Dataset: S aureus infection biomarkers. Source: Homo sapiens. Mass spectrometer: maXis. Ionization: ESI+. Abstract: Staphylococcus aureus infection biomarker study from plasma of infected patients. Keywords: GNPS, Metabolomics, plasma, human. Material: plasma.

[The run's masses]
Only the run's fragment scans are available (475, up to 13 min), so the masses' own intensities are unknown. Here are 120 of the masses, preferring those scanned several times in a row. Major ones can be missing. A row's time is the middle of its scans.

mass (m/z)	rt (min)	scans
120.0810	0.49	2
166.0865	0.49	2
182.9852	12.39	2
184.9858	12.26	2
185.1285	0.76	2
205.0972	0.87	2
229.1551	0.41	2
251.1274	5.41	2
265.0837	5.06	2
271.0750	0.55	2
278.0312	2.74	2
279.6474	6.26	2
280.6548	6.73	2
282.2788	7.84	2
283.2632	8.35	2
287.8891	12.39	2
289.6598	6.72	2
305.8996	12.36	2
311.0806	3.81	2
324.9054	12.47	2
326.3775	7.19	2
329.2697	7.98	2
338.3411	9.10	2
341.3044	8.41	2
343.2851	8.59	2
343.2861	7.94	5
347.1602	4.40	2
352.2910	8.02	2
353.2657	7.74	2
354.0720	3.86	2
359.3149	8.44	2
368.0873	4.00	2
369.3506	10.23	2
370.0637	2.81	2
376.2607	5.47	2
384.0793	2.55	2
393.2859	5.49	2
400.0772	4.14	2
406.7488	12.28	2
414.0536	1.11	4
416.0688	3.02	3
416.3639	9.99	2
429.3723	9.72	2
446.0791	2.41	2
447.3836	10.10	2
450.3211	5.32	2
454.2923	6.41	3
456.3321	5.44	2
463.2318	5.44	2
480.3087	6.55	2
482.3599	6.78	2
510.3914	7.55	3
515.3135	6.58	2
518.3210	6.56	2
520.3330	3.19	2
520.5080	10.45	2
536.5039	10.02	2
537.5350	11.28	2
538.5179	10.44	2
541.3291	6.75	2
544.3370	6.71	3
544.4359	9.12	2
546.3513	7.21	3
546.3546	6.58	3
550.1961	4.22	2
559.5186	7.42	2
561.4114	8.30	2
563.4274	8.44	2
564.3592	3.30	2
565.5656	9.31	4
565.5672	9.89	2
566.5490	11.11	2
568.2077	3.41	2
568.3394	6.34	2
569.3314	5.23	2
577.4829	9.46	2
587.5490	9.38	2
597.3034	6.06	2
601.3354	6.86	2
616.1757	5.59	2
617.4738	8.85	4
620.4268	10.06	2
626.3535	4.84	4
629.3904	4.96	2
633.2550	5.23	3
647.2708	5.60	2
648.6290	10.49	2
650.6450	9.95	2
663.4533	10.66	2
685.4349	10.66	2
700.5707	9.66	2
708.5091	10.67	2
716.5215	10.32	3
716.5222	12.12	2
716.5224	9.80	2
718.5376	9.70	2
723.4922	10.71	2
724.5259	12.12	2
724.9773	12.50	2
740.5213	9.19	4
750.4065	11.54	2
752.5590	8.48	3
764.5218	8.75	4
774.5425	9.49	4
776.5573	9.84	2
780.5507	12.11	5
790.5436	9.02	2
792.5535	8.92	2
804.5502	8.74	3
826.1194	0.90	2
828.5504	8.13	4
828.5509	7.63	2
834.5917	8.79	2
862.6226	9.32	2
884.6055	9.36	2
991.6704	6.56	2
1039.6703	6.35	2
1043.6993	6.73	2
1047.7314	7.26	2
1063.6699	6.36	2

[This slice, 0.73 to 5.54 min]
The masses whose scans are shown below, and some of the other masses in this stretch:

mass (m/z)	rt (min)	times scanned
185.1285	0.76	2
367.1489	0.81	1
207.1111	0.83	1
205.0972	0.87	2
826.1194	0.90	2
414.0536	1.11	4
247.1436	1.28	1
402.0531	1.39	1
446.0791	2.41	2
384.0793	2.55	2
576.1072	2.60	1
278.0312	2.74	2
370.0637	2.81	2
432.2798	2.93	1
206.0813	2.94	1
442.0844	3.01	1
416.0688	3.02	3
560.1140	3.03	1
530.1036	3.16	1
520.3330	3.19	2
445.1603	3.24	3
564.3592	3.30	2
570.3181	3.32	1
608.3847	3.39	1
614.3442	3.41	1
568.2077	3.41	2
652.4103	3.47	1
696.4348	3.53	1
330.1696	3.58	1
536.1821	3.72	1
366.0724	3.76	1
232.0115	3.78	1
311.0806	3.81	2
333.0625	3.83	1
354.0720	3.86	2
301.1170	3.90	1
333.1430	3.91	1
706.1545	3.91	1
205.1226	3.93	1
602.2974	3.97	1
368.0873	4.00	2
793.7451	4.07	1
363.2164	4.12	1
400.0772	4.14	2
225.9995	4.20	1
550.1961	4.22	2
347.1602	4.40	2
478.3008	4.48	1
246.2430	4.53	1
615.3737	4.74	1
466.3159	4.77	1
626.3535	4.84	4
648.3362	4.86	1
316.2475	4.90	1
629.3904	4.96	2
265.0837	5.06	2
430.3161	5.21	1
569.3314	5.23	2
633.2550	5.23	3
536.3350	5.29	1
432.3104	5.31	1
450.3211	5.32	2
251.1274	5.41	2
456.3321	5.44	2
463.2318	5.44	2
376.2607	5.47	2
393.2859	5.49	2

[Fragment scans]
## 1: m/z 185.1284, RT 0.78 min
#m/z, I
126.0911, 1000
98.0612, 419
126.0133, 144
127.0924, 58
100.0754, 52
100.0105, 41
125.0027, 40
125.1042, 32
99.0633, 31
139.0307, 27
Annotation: Likely N-[3-(2-oxopyrrolidin-1-yl)propyl]acetamide, CC(=O)NCCCN1CCCC1=O (C9H16N2O2, [M+H]+). A better scan would help confirm this. Estimated probability 0.73.
Ranked candidates for C9H16N2O2 [M+H]+:
- 73% N-[3-(2-oxopyrrolidin-1-yl)propyl]acetamide, CC(=O)NCCCN1CCCC1=O
- 27% something else

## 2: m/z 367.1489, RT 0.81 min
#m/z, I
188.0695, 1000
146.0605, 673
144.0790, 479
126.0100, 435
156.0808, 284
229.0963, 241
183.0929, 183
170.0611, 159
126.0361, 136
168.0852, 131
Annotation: Peaks explained: 229.0963 C13H13N2O2+, 188.0695 C11H10NO2+, 156.0808 C11H10N+, 146.0605 C9H8NO+. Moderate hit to 1-beta-D-Glucopyranosyl-L-tryptophan, NC(Cc1cn(C2OC(CO)C(O)C(O)C2O)c2ccccc12)C(=O)O; C17H22N2O7 as [M+H]+. The formula is firmer than the structure.

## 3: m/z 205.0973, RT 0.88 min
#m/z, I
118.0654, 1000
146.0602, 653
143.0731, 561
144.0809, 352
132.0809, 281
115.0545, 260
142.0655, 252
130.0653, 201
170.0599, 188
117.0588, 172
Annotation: Peaks explained: 146.0602 C9H8NO+, 144.0809 C10H10N+, 142.0655 C10H8N+, 132.0809 C9H10N+, 118.0654 C8H8N+, 115.0545 C9H7+. C11H12N2O2, seen as [M+H]+. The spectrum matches Tryptophan, C(N)(Cc1c[nH]c2ccccc12)C(=O)O (MSI level 2).

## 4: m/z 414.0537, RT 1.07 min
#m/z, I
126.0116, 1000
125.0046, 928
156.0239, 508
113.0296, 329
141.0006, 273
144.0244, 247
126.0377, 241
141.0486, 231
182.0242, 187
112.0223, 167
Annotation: Ion formula probably C14H16N5O6S2+. Estimated probability 0.69.

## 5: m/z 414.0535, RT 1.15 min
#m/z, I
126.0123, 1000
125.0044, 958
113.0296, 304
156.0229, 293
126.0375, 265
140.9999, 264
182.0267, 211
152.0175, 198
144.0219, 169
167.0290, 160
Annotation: Peaks explained: 182.0267 C8H8NO2S+, 156.0229 C5H6N3OS+, 152.0175 C7H6NOS+, 140.9999 C6H5O2S+, 126.0375 C6H8NS+, 126.0123 C4H4N3S+. Ion formula probably C14H16N5O6S2+. Estimated probability 0.69.

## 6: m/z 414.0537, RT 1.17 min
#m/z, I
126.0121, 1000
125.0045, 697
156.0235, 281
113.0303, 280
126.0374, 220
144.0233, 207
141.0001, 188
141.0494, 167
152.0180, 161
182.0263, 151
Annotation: Ion formula probably C14H16N5O6S2+. Estimated probability 0.69.

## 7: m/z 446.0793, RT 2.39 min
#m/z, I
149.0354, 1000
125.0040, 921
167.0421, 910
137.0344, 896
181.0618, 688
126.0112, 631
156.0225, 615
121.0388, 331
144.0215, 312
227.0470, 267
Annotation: C15H20N5O7S2+; most likely C15H19N5O7S2 as [M+H]+. No structure assigned. Estimated probability 0.88.

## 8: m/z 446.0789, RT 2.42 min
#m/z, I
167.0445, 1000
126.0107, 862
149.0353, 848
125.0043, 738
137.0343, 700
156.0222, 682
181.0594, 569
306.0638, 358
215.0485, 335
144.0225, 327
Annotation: Fragment formulas: 167.0445 C7H7N2O3+, 149.0353 C7H5N2O2+. C15H20N5O7S2+; most likely C15H19N5O7S2 as [M+H]+. No structure assigned. Estimated probability 0.87.

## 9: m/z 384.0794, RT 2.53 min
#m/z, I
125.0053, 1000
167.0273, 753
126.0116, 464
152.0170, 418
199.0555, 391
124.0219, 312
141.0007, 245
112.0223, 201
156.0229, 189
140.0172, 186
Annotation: Ion formula probably C14H18N5O4S2+. Estimated probability 0.66.

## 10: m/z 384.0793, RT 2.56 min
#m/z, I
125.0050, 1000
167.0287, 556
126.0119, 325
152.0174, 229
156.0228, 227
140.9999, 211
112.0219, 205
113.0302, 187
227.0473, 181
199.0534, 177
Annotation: C14H18N5O4S2+; most likely C14H17N5O4S2 as [M+H]+. No structure assigned. Estimated probability 0.84.
Ranked candidates for C14H17N5O4S2 [M+H]+:
- 11% COCC1=CSC2C(NC(=O)C(=NOC)c3csc(N)n3)C(=O)N2C1 (in silico)
- 89% something else

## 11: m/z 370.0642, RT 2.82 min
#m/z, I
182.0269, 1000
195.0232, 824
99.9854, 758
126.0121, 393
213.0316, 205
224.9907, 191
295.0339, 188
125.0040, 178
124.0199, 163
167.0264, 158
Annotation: Neutral losses: C2H5NO2 to 295.0339. Fragment formulas: 195.0232 C8H7N2O2S+, 182.0269 C8H8NO2S+, 126.0121 C4H4N3S+, 99.9854 C3H2NOS+. Ion formula probably C13H16N5O4S2+. Estimated probability 0.70.

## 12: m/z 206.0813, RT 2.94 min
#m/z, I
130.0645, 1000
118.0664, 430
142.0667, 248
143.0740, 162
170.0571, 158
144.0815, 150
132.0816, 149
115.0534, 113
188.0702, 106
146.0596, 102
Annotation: Fragments: 188.0702 C11H10NO2+, 144.0815 C10H10N+, 132.0816 C9H10N+, 130.0645 C9H8N+, 118.0664 C8H8N+, 115.0534 C9H7+. [M+H]+ of Indolelactic acid (C11H11NO3); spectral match. O=C(O)C(O)Cc1c[nH]c2ccccc12. Class: Organoheterocyclic compounds / Indoles and derivatives.

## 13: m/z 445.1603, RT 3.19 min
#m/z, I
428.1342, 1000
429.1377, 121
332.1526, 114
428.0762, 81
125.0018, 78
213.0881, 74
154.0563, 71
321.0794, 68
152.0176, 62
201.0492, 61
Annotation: Neutral losses: NH3 to 428.1342. Tentative formulas, best first: C17H30N2NaO8S+ 0.80; C20H25ClF3N4O2+ 0.17. Top candidate: [M+Na]+ of C17H30N2O8S. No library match.

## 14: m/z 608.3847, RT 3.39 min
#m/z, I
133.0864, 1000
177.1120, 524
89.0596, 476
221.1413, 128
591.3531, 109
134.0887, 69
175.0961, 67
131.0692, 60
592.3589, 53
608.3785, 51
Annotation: Fragments: 177.1120 C8H17O4+, 133.0864 C6H13O3+. [M+NH4]+ of C26H54O14. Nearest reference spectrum HO-PEG13-OH, OCCOCCOCCOCCOCCOCCOCCOCCOCCOCCOCCOCCOCCO; the fit is partial, so an isomer is as likely.

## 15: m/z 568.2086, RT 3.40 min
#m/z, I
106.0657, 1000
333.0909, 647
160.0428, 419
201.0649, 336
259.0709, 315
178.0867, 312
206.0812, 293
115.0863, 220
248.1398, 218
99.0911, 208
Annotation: Ion formula probably C24H34N5O9S+. Estimated probability 0.55.

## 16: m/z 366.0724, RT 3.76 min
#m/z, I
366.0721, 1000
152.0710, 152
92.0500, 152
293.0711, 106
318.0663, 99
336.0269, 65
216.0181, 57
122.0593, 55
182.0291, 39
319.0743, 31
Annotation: Ion formula C16H14F2N3O3S+; adduct and structure open. Estimated probability 1.00. Class: Benzimidazoles.

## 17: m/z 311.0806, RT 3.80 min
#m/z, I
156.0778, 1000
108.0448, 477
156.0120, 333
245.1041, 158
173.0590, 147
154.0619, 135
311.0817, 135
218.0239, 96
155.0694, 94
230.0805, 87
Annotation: Likely Sulfadimethoxine, COc1cc(NS(=O)(=O)c2ccc(N)cc2)nc(OC)n1 (C12H14N4O4S, [M+H]+). Estimated probability 0.79. Class: Benzene and substituted derivatives.
Ranked candidates for C12H14N4O4S [M+H]+:
- 79% Sulfadimethoxine, COc1cc(NS(=O)(=O)c2ccc(N)cc2)nc(OC)n1
- 9% sulphamoprine, COc1cc(OC)nc(NS(=O)(=O)c2ccc(N)cc2)n1
- 5% Sulfadoxine, COc1ncnc(NS(=O)(=O)c2ccc(N)cc2)c1OC
- 7% something else

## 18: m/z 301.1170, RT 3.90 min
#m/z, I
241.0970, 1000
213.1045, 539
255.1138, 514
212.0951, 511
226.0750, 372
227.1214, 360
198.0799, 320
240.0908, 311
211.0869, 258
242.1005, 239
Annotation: C16H17N2O4+; most likely C16H16N2O4 as [M+H]+. No structure assigned. Estimated probability 0.94.

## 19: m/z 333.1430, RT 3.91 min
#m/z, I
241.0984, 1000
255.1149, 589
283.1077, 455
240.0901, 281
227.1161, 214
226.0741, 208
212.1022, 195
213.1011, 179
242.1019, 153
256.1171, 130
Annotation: Assigned product ions: 255.1149 C15H15N2O2+, 241.0984 C14H13N2O2+. C17H21N2O5+; most likely C17H20N2O5 as [M+H]+. No structure assigned. Estimated probability 0.92.

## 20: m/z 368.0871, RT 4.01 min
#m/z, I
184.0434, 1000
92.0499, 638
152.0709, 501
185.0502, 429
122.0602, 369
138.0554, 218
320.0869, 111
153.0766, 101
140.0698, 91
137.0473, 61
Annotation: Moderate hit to Pantoprazole sulfide, COc1ccnc(CSc2nc3cc(OC(F)F)ccc3[nH]2)c1OC; C16H15F2N3O3S as [M+H]+. The formula is firmer than the structure.

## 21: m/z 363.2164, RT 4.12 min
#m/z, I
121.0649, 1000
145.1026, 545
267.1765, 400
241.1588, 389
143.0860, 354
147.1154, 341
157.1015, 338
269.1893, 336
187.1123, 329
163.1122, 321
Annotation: Assigned ions: 267.1765 C19H23O+, 121.0649 C8H9O+. [M+H]+, C21H30O5, CC12CCC(=O)C=C1CCC1C2C(O)CC2(C)C1CCC2(O)C(=O)CO, Hydrocortisone [level 2]

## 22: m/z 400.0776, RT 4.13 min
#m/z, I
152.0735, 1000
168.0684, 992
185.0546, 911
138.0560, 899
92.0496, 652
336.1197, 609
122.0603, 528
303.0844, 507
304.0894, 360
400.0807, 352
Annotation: Ion formula C16H16F2N3O5S+; adduct and structure open. Estimated probability 1.00. Class: Benzimidazoles.

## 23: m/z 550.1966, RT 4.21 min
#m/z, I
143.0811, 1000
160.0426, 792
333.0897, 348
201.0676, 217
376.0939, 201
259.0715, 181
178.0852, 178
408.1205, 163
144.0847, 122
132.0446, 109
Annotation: [M+H]+ of C24H31N5O8S; a weak lead is CCN1CCN(C(=O)NC(C(=O)NC(C(=O)OC)C2NC(C(=O)O)C(C)(C)S2)c2ccccc2)C(=O)C1=O or something close to it. Estimated probability 0.63. Class: Carboxylic acids and derivatives.

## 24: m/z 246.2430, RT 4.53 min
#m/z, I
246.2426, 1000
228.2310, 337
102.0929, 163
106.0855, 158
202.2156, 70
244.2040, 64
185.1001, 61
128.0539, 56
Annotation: Ion formula C14H32NO2+; adduct and structure open. Estimated probability 1.00. Class: Fatty Acyls.

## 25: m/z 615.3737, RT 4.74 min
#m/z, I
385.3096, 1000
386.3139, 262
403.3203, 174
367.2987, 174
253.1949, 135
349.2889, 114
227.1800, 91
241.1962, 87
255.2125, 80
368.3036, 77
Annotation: Fragment formulas: 403.3203 C26H43O3+, 385.3096 C26H41O2+, 255.2125 C19H27+, 241.1962 C18H25+, 227.1800 C17H23+. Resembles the [M+H]+ spectrum of Cholic acid glucuronide (CC(CCC(=O)O)C1CCC2C3C(O)CC4CC(OC5OC(C(=O)O)C(O)C(O)C5O)CCC4(C)C3CC(O)C12C, m/z 585.3269); the precursor differs by +C2H6. (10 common, 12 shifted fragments) That gives C32H54O11 ([M+H]+). The scaffold is a hypothesis.

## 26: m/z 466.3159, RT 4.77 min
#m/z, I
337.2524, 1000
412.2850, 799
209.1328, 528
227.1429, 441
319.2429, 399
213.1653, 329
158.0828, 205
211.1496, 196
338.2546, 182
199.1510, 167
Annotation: Tentative: glycocholic acid (C26H43NO6, [M+H]+), CC(CCC(=O)NCC(=O)O)C1CCC2C3C(O)CC4CC(O)CCC4(C)C3CC(O)C12C, or a close isomer.

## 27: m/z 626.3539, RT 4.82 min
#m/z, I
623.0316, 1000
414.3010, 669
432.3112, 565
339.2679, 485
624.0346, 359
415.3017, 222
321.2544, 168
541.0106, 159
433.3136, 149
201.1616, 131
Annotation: C32H52NO11+; most likely C32H51NO11 as [M+H]+. No structure assigned.

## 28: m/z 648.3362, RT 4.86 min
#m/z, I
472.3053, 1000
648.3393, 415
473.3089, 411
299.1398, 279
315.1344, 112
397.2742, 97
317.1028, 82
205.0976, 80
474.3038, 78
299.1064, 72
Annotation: Elutes with scan 27, and together they fit one molecule, C32H51NO11, as [M+H]+ there and [M+Na]+ here. The ion is then C32H51NNaO11+.
Ranked candidates for C32H51NO11 [M+Na]+:
- 25% Glycochenodeoxycholic acid 3-glucuronide, CC(CCC(=O)NCC(=O)O)C1CCC2C3C(O)CC4CC(OC5OC(C(=O)O)C(O)C(O)C5O)CCC4(C)C3CCC12C
- 6% CC(CCC(=O)NCC(=O)O)C1CCC2C3CCC4CC(OC5OC(C(=O)O)C(O)C(O)C5O)CCC4(C)C3CC(O)C12C (in silico)
- 69% something else

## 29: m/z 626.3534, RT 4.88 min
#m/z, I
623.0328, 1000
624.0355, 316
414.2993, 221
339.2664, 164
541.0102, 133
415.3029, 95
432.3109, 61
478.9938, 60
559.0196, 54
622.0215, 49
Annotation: C32H52NO11+; most likely C32H51NO11 as [M+H]+. No structure assigned. Some main peaks are unassigned, so the spectrum may be mixed.

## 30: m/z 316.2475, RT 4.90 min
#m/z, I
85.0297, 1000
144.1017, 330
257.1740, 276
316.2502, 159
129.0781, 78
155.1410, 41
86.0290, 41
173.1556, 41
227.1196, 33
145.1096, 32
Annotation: Level 3: CAR 10:0 | C17H33NO4 | [M+H]+.

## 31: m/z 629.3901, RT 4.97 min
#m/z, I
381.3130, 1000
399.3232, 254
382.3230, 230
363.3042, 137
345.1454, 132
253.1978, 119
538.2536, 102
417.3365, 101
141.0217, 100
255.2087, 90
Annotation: Ion formula C33H57O11+; adduct and structure open. A better scan would help confirm this. Some main peaks are unassigned, so the spectrum may be mixed.

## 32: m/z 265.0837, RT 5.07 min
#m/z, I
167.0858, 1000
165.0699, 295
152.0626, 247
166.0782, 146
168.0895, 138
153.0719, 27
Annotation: Tentative formulas, best first: C9H17N2O5S+ 0.15. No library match.

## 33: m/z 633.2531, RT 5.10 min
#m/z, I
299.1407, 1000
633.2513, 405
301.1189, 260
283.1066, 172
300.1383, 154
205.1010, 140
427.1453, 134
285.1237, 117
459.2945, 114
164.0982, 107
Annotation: Ion formula probably C33H37N4O9+. The call may need more than this one scan. Estimated probability 0.69.

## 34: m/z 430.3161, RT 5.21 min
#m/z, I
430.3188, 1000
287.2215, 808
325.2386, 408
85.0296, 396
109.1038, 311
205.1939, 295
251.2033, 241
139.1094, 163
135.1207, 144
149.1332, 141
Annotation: acylcarnitine; CAR 16:1;O2; C23H43NO6; [M+H]+. The places of the oxygens and of any double bond are not determined.

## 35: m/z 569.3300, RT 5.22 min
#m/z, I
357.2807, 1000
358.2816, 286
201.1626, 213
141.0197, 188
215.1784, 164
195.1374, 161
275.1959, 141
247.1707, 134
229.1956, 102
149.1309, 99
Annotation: Fragment formulas: 357.2807 C24H37O2+, 215.1784 C16H23+, 201.1626 C15H21+. Putatively 23-carboxy-7-hydroxy-24-norcholan-3-yl b-D-glucopyranosiduronic acid (C30H48O10, [M+H]+): CC(CCC(=O)O)C1CCC2C3C(O)CC4CC(OC5OC(C(=O)O)C(O)C(O)C5O)CCC4(C)C3CCC12C Isomers are not excluded. Class: Lipids and lipid-like molecules / Steroids and steroid derivatives.

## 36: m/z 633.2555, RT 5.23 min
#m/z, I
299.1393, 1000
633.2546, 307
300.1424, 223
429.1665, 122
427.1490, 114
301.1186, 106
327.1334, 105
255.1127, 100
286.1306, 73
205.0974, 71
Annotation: Ion formula probably C33H37N4O9+. Estimated probability 0.66.

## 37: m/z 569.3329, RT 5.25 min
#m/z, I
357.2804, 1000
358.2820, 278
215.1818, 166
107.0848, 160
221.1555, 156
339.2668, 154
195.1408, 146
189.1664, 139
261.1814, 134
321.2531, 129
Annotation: C30H49O10+; most likely C30H48O10 as [M+H]+. No structure assigned. Estimated probability 0.89. Class: Steroids and steroid derivatives. A better scan would help confirm this.
Ranked candidates for C30H48O10 [M+H]+:
- 7% chenodeoxycholoyl-24-O-(beta-glucuronate), CC(CCC(=O)OC1OC(C(=O)O)C(O)C(O)C1O)C1CCC2C3C(O)CC4CC(O)CCC4(C)C3CCC12C
- 4% hyodeoxycholate 6-O-(beta-glucuronate), CC(CCC(=O)O)C1CCC2C3CC(OC4OC(C(=O)O)C(O)C(O)C4O)C4CC(O)CCC4(C)C3CCC12C
- 3% CC(CCC(=O)O)C1CCC2C3C(O)CC4CC(OC5OC(C(=O)O)C(O)C(O)C5O)CCC4(C)C3CCC12C
- 86% something else

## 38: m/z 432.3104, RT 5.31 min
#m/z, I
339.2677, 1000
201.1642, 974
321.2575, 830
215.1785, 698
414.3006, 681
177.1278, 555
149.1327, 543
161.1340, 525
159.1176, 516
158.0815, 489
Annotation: Assigned ions: 339.2677 C24H35O+, 321.2575 C24H33+, 215.1785 C16H23+, 201.1642 C15H21+. Ion formula C26H42NO4+; adduct and structure open. Estimated probability 1.00. Class: Steroids and steroid derivatives.

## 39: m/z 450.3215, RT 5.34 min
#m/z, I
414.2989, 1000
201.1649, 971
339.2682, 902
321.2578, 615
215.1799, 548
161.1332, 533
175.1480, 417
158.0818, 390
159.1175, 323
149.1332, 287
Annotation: Peaks explained: 414.2989 C26H40NO3+, 339.2682 C24H35O+, 201.1649 C15H21+. Likely Glycoursodeoxycholic acid, CC(CCC(=O)NCC(=O)O)C1CCC2C3C(O)CC4CC(O)CCC4(C)C3CCC12C (C26H43NO5, [M+H]+). Estimated probability 0.83. Class: Steroids and steroid derivatives.
Ranked candidates for C26H43NO5 [M+H]+:
- 83% Glycoursodeoxycholic acid, CC(CCC(=O)NCC(=O)O)C1CCC2C3C(O)CC4CC(O)CCC4(C)C3CCC12C
- 3% glycodeoxycholic acid, CC(CCC(=O)NCC(=O)O)C1CCC2C3CCC4CC(O)CCC4(C)C3CC(O)C12C
- 14% something else

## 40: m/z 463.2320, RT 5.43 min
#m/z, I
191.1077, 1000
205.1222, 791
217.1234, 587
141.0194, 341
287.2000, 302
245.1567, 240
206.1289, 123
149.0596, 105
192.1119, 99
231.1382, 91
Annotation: Ion formula C25H35O8+; adduct and structure open. Estimated probability 0.98.

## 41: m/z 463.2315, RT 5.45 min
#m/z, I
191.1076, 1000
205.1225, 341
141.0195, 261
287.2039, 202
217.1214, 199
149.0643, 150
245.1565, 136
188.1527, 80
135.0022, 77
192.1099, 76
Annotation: Ion formula C25H35O8+; adduct and structure open. A better scan would help confirm this. Estimated probability 0.96.

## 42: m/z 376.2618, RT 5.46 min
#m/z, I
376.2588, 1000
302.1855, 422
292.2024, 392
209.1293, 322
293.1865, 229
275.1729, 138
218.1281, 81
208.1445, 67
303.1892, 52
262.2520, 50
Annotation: Peaks explained: 302.1855 C17H24N3O2+, 292.2024 C16H26N3O2+, 209.1293 C11H17N2O2+. Likely CC(C)(C)C(=O)Nc1cc(NC(=O)C(C)(C)C)cc(NC(=O)C(C)(C)C)c1 (C21H33N3O3, [M+H]+). Estimated probability 0.70. Class: Benzene and substituted derivatives.
Ranked candidates for C21H33N3O3 [M+H]+:
- 70% CC(C)(C)C(=O)Nc1cc(NC(=O)C(C)(C)C)cc(NC(=O)C(C)(C)C)c1
- 30% something else

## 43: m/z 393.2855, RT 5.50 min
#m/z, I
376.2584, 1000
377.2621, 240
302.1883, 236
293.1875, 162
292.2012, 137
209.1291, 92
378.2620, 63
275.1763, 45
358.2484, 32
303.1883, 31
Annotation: Comes out with scan 42, and the two masses fit one molecule, C21H33N3O3, as [M+H]+ there and [M+NH4]+ here. Neutral losses: NH3 to 376.2584. Tentatively CC(C)(C)C(=O)Nc1cc(NC(=O)C(C)(C)C)cc(NC(=O)C(C)(C)C)c1 (C21H33N3O3, [M+NH4]+). Estimated probability 0.67. Class: Benzene and substituted derivatives.
Ranked candidates for C21H33N3O3 [M+NH4]+:
- 67% CC(C)(C)C(=O)Nc1cc(NC(=O)C(C)(C)C)cc(NC(=O)C(C)(C)C)c1
- 5% N-[3,5-bis(2-methylbutanoylamino)phenyl]-2-methylbutanamide, CCC(C)C(=O)Nc1cc(NC(=O)C(C)CC)cc(NC(=O)C(C)CC)c1
- 28% something else

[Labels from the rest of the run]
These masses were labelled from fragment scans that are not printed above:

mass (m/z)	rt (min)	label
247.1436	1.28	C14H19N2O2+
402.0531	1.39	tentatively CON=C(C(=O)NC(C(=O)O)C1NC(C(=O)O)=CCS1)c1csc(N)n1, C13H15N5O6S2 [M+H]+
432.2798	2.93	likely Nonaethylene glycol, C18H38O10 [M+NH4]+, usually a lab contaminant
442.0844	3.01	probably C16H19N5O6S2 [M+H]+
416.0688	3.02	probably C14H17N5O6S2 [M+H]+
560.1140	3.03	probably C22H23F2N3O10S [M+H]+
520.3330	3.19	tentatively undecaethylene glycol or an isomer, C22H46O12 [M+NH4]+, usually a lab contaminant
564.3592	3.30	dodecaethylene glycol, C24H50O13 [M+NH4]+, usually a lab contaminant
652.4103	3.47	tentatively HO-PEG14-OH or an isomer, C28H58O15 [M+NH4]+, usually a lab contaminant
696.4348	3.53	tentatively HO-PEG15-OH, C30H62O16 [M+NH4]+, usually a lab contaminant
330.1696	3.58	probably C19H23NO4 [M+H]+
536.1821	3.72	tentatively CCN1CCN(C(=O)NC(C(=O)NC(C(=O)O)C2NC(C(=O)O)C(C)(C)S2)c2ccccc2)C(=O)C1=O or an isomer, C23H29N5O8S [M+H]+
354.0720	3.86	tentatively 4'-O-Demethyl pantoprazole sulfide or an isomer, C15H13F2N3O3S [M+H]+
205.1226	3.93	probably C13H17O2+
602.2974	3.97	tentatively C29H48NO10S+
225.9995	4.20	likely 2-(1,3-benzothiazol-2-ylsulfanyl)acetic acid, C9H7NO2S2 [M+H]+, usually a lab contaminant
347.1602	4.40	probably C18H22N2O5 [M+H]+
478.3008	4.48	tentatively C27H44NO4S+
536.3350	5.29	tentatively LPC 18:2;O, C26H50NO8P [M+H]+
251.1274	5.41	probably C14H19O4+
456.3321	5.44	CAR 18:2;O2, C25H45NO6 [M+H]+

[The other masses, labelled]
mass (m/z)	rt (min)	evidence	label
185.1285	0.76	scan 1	likely N-[3-(2-oxopyrrolidin-1-yl)propyl]acetamide, C9H16N2O2 [M+H]+
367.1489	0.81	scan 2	tentatively 1-beta-D-Glucopyranosyl-L-tryptophan or an isomer, C17H22N2O7 [M+H]+
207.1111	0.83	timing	probably [M+Na]+ of the molecule that gives 185.1285 (likely N-[3-(2-oxopyrrolidin-1-yl)propyl]acetamide)
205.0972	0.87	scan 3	putatively Tryptophan, C11H12N2O2 [M+H]+
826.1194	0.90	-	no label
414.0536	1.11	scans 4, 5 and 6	tentatively C14H16N5O6S2+
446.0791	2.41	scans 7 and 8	probably C15H19N5O7S2 [M+H]+
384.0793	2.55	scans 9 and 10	probably C14H17N5O4S2 [M+H]+
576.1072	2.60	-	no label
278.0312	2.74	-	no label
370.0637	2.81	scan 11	tentatively C13H16N5O4S2+
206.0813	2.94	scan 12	putatively Indolelactic acid, C11H11NO3 [M+H]+
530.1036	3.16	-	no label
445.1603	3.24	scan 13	no label
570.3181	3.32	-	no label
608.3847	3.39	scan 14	tentatively HO-PEG13-OH or an isomer, C26H54O14 [M+NH4]+, usually a lab contaminant
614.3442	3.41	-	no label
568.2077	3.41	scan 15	tentatively C24H34N5O9S+
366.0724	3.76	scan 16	C16H14F2N3O3S+
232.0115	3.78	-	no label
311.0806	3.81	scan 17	likely Sulfadimethoxine, C12H14N4O4S [M+H]+, often an added standard
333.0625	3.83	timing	probably [M+Na]+ of the molecule that gives 311.0806 (likely Sulfadimethoxine), often an added standard
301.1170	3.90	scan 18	probably C16H16N2O4 [M+H]+
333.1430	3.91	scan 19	probably C17H20N2O5 [M+H]+
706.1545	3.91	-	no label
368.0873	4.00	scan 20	tentatively Pantoprazole sulfide or an isomer, C16H15F2N3O3S [M+H]+
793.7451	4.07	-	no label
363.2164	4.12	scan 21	putatively Hydrocortisone, C21H30O5 [M+H]+
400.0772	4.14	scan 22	C16H16F2N3O5S+
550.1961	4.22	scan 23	tentatively CCN1CCN(C(=O)NC(C(=O)NC(C(=O)OC)C2NC(C(=O)O)C(C)(C)S2)c2ccccc2)C(=O)C1=O or an isomer, C24H31N5O8S [M+H]+
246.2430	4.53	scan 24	C14H32NO2+
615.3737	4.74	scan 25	probably C32H54O11 [M+H]+
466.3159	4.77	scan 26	tentatively glycocholic acid or an isomer, C26H43NO6 [M+H]+
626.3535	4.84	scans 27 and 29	probably C32H51NO11 [M+H]+
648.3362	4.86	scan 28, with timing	probably [M+Na]+ of the molecule that gives 626.3535 (C32H51NO11)
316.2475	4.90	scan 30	CAR 10:0, C17H33NO4 [M+H]+
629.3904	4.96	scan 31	probably C33H57O11+ (the spectrum may be mixed)
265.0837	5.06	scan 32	no label
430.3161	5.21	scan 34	CAR 16:1;O2, C23H43NO6 [M+H]+
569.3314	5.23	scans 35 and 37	putatively 23-carboxy-7-hydroxy-24-norcholan-3-yl b-D-glucopyranosiduronic acid or an isomer, C30H48O10 [M+H]+
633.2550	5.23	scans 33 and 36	tentatively C33H37N4O9+
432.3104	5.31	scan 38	C26H42NO4+
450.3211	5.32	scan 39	likely Glycoursodeoxycholic acid, C26H43NO5 [M+H]+
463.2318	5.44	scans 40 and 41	C25H35O8+
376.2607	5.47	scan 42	likely CC(C)(C)C(=O)Nc1cc(NC(=O)C(C)(C)C)cc(NC(=O)C(C)(C)C)c1, C21H33N3O3 [M+H]+, usually a lab contaminant
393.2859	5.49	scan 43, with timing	probably [M+NH4]+ of the molecule that gives 376.2607 (C21H33N3O3), usually a lab contaminant

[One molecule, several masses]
- At 0.76 min, 2 masses probably come from one molecule, likely N-[3-(2-oxopyrrolidin-1-yl)propyl]acetamide (C9H16N2O2): 185.1285 [M+H]+ and 207.1111 [M+Na]+.
- At 3.81 min, 2 masses probably come from one molecule, likely Sulfadimethoxine (C12H14N4O4S), often an added standard: 311.0806 [M+H]+ and 333.0625 [M+Na]+.
- At 4.84 min, 2 masses probably come from one molecule, C32H51NO11: 626.3535 [M+H]+ and 648.3362 [M+Na]+.
- At 5.47 min, 2 masses probably come from one molecule, likely CC(C)(C)C(=O)Nc1cc(NC(=O)C(C)(C)C)cc(NC(=O)C(C)(C)C)c1 (C21H33N3O3), usually a lab contaminant: 376.2607 [M+H]+ and 393.2859 [M+NH4]+.